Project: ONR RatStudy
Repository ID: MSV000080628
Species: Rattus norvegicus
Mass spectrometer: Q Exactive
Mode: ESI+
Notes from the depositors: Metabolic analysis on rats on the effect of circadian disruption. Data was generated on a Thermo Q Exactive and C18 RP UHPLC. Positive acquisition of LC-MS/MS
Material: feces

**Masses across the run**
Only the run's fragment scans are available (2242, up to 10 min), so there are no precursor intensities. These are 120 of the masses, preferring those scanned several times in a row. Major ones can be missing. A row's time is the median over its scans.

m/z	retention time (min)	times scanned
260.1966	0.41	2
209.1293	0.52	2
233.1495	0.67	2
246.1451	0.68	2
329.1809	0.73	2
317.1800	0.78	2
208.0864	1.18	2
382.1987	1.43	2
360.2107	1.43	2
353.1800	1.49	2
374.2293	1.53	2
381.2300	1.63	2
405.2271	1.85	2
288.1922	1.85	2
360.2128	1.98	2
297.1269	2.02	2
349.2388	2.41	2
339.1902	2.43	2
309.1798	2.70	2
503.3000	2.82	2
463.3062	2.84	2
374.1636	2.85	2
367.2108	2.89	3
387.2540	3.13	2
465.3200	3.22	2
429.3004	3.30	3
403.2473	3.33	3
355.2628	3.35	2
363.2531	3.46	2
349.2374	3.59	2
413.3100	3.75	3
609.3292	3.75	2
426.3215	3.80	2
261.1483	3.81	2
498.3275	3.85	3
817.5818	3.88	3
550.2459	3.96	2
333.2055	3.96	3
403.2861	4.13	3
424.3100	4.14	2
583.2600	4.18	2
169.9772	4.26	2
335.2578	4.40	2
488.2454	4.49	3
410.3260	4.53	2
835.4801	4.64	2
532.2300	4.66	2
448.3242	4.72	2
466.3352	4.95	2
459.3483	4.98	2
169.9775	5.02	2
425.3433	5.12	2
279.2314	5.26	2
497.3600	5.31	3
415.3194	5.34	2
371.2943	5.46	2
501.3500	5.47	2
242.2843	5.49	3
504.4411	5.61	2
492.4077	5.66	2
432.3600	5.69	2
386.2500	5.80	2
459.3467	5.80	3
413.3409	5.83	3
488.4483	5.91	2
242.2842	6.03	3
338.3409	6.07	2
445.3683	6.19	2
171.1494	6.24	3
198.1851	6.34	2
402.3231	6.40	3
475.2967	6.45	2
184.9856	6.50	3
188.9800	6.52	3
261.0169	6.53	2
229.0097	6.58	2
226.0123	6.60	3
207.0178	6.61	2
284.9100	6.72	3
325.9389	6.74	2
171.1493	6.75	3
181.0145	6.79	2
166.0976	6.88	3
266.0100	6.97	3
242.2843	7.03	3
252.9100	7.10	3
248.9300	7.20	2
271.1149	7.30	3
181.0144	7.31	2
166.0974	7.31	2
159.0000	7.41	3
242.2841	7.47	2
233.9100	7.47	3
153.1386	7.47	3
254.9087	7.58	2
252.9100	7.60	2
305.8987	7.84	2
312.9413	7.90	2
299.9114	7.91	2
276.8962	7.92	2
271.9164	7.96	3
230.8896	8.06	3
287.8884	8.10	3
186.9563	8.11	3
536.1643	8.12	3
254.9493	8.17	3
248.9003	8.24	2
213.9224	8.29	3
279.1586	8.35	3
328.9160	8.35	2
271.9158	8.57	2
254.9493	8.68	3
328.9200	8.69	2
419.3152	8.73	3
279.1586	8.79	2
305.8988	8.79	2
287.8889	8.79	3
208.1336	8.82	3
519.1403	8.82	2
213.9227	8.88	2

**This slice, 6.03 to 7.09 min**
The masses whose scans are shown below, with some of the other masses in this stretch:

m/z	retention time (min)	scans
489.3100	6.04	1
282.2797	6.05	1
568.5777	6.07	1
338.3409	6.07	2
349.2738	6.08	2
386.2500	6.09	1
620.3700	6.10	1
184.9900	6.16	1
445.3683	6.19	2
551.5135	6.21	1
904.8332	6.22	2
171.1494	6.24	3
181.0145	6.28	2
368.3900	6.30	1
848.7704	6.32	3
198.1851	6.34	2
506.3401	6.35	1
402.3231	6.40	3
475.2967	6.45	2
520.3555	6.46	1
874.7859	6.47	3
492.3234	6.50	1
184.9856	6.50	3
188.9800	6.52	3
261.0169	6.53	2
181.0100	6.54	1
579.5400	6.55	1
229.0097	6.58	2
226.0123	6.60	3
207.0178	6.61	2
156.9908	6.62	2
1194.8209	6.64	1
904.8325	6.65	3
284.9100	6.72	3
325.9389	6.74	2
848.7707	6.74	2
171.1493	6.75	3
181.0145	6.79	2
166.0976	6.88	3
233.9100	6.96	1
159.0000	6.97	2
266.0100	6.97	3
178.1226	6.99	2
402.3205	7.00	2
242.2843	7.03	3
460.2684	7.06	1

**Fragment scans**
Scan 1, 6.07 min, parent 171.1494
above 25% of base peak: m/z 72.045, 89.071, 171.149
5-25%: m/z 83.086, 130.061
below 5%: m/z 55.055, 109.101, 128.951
Ion C9H19N2O+, likely [M+H]+ of C9H18N2O; structure open. Estimated probability 0.90.
Chance of each structure for C9H18N2O [M+H]+: 3-Cyclohexyl-1,1-dimethylurea, CN(C)C(=O)NC1CCCCC1 (10%); something else (90%)

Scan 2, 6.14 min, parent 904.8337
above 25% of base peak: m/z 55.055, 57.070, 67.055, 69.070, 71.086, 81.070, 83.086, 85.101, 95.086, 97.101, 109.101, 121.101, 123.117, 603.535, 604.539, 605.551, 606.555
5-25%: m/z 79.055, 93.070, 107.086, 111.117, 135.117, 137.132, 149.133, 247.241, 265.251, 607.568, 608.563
Lipid: TG 54:2 (C57H106O6, [M+NH4]+).

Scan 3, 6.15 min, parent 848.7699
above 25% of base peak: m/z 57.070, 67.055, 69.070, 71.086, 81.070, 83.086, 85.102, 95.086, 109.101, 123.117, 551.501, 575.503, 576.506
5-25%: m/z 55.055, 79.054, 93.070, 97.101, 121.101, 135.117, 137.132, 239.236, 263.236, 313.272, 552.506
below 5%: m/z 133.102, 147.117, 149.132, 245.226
Level 3: TG 50:2 | C53H98O6 | [M+NH4]+.

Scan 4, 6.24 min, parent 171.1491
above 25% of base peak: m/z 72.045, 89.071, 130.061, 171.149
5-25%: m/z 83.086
Ion C9H19N2O+, likely [M+H]+ of C9H18N2O; structure open. Estimated probability 0.91.
Chance of each structure for C9H18N2O [M+H]+: 3-Cyclohexyl-1,1-dimethylurea, CN(C)C(=O)NC1CCCCC1 (10%); something else (90%)

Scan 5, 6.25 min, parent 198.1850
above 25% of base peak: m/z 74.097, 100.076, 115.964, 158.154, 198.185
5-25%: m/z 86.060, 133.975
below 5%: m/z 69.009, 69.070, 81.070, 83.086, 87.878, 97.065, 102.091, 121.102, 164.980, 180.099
Ion C12H24NO+, likely [M+H]+ of C12H23NO; structure open. Estimated probability 0.82.

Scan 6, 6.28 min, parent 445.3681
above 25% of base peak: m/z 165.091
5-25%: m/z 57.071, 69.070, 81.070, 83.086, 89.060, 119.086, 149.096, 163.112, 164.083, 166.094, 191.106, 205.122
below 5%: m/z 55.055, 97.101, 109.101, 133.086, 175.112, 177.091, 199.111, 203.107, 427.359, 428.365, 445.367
Composition C29H49O3+; not identified further. Estimated probability 1.00. Likely class: Prenol lipids.

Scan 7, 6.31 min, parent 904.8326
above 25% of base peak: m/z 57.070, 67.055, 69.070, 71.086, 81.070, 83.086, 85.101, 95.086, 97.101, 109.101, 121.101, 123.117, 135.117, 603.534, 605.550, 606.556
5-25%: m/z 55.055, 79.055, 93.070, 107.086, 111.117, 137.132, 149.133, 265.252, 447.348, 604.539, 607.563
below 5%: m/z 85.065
Level 3: TG 54:2 | C57H106O6 | [M+NH4]+.

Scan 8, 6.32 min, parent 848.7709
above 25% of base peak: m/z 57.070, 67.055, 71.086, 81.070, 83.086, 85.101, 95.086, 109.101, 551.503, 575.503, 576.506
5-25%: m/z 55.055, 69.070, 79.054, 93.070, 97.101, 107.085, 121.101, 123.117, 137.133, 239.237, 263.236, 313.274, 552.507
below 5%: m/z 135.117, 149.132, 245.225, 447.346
triacylglycerol; TG 50:2; C53H98O6; [M+NH4]+.

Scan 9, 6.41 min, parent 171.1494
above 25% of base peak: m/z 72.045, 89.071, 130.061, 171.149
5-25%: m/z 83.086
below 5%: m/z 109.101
Ion C9H19N2O+, likely [M+H]+ of C9H18N2O; structure open. Estimated probability 0.91.
Chance of each structure for C9H18N2O [M+H]+: 3-Cyclohexyl-1,1-dimethylurea, CN(C)C(=O)NC1CCCCC1 (10%); something else (90%)

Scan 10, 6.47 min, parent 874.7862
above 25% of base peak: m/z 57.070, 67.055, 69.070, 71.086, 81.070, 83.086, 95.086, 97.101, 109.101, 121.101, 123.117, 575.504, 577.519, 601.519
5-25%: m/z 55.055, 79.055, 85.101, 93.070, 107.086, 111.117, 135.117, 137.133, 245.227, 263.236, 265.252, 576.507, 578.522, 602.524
Level 3: TG 52:3 | C55H100O6 | [M+NH4]+. Sum composition; the individual chains are not resolved.

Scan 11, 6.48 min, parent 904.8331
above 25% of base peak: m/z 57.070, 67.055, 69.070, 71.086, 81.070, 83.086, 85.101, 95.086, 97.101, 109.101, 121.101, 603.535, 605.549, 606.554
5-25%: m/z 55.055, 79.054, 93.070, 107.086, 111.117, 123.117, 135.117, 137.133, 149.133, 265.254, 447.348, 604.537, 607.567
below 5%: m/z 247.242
triacylglycerol; TG 54:2; C57H106O6; [M+NH4]+.

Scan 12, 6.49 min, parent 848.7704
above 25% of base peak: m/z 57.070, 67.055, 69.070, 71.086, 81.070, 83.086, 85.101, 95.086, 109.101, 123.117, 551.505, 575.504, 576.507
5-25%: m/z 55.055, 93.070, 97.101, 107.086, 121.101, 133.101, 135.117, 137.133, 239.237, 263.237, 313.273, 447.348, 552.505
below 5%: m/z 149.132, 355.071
[M+NH4]+ of TG 50:2, C53H98O6 (rule-based lipid annotation).

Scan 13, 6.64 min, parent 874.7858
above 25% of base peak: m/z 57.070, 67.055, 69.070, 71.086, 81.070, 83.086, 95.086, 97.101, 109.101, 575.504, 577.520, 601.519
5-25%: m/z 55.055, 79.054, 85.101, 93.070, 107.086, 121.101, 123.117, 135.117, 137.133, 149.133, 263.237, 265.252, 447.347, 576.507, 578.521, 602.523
triacylglycerol; TG 52:3; C55H100O6; [M+NH4]+.

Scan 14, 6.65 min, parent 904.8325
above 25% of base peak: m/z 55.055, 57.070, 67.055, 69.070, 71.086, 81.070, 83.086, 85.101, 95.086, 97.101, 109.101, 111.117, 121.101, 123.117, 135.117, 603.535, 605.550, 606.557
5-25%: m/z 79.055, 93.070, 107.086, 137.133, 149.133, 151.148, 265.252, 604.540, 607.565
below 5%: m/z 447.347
triacylglycerol; TG 54:2; C57H106O6; [M+NH4]+. Only the total of carbons and double bonds is known.

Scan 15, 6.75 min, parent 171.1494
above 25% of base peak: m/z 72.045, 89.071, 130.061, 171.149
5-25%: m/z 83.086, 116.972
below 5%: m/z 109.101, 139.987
Ion C9H19N2O+, likely [M+H]+ of C9H18N2O; structure open. Estimated probability 0.90.
Chance of each structure for C9H18N2O [M+H]+: 3-Cyclohexyl-1,1-dimethylurea, CN(C)C(=O)NC1CCCCC1 (10%); something else (90%)

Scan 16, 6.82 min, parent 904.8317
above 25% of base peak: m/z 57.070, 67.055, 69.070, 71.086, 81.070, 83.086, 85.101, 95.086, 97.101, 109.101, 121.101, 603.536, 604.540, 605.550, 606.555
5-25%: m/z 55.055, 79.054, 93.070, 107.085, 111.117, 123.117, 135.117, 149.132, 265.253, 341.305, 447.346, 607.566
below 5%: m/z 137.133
triacylglycerol; TG 54:2; C57H106O6; [M+NH4]+. Only the total of carbons and double bonds is known.

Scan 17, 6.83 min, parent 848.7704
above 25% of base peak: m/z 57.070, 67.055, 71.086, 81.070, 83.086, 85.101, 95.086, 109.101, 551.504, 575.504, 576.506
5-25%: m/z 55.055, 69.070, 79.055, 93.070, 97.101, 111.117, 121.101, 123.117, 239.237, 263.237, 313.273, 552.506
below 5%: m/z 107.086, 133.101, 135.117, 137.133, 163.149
Lipid: TG 50:2 (C53H98O6, [M+NH4]+).

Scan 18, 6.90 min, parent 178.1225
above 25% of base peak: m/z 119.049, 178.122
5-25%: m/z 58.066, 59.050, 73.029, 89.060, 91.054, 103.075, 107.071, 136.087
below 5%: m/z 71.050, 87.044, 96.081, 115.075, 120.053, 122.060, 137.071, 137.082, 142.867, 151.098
Composition C11H16NO+; not identified further. Estimated probability 0.99.
Chance of each structure for C11H16NO [M]+: (2-formylphenyl)methyl-trimethylazanium, C[N+](C)(C)Cc1ccccc1C=O (18%); (3-formylphenyl)methyl-trimethylazanium, C[N+](C)(C)Cc1cccc(C=O)c1 (10%); trimethyl(phenacyl)azanium, C[N+](C)(C)CC(=O)c1ccccc1 (8%); (4-formylphenyl)methyl-trimethylazanium, C[N+](C)(C)Cc1ccc(C=O)cc1 (5%); something else (59%)

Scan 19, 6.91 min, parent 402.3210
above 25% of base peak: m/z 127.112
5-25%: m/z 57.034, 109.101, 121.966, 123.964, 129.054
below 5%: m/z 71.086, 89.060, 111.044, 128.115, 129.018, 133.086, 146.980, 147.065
Ion C22H44NO5+, likely [M+NH4]+ of C22H40O5; structure open. Estimated probability 0.82.

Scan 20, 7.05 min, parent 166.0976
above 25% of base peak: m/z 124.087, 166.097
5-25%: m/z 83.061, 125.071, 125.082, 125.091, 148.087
Ion C8H12N3O+, likely [M+H]+ of C8H11N3O; structure open. Estimated probability 0.89.
Chance of each structure for C8H11N3O [M+H]+: N-(2,5-dimethylpyrimidin-4-yl)acetamide, CC(=O)Nc1nc(C)ncc1C (in silico) (9%); CC(=O)Nc1cnc(C)nc1C (in silico) (4%); CC(=O)Nc1nc(C)cnc1C (in silico) (4%); something else (83%)

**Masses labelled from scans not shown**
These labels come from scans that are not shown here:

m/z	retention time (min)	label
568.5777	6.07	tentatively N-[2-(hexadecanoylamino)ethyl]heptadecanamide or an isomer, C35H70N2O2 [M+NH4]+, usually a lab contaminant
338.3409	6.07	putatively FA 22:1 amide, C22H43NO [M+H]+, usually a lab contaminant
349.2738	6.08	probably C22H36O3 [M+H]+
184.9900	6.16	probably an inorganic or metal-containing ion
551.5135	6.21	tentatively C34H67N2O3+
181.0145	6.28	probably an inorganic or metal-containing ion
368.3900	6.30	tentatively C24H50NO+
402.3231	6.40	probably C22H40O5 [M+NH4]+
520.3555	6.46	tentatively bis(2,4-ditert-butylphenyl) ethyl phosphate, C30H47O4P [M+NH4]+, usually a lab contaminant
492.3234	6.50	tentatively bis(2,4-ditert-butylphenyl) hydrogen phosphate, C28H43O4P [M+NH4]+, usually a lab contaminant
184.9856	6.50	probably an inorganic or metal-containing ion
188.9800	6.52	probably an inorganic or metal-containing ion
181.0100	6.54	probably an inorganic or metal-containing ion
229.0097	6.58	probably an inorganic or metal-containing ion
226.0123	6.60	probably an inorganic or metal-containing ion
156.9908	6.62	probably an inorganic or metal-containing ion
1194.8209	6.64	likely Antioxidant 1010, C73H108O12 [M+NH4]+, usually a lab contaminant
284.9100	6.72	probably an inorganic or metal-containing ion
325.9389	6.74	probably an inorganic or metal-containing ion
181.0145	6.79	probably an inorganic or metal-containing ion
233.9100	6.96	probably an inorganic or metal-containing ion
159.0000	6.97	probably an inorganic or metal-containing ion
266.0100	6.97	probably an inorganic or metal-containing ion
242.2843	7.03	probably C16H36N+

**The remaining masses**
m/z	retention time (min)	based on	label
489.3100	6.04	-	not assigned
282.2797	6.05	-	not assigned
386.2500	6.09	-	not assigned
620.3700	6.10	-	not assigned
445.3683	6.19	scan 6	C29H49O3+
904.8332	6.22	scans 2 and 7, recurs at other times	TG 54:2, C57H106O6 [M+NH4]+ (perhaps background, or a peak's tail)
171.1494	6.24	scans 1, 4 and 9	probably C9H18N2O [M+H]+
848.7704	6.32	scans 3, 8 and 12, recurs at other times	TG 50:2, C53H98O6 [M+NH4]+ (perhaps background, or a peak's tail)
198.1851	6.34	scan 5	probably C12H23NO [M+H]+
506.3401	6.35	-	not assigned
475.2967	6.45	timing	probably [M+H]+ of the molecule that gives 492.3234 (C28H43O4P), usually a lab contaminant
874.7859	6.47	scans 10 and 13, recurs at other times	TG 52:3, C55H100O6 [M+NH4]+ (perhaps background, or a peak's tail)
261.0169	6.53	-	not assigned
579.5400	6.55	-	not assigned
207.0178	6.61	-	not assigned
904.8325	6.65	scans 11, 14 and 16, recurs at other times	TG 54:2, C57H106O6 [M+NH4]+ (perhaps background, or a peak's tail)
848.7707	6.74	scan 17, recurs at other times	TG 50:2, C53H98O6 [M+NH4]+ (perhaps background, or a peak's tail)
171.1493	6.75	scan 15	probably C9H18N2O [M+H]+
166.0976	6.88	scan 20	probably C8H11N3O [M+H]+
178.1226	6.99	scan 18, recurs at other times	C11H16NO+ (perhaps background, or a peak's tail)
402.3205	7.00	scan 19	probably C22H40O5 [M+NH4]+
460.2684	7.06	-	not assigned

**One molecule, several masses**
- At 6.50 min, 2 masses probably come from one molecule, tentatively bis(2,4-ditert-butylphenyl) hydrogen phosphate (C28H43O4P), usually a lab contaminant: 492.3234 [M+NH4]+ and 475.2967 [M+H]+.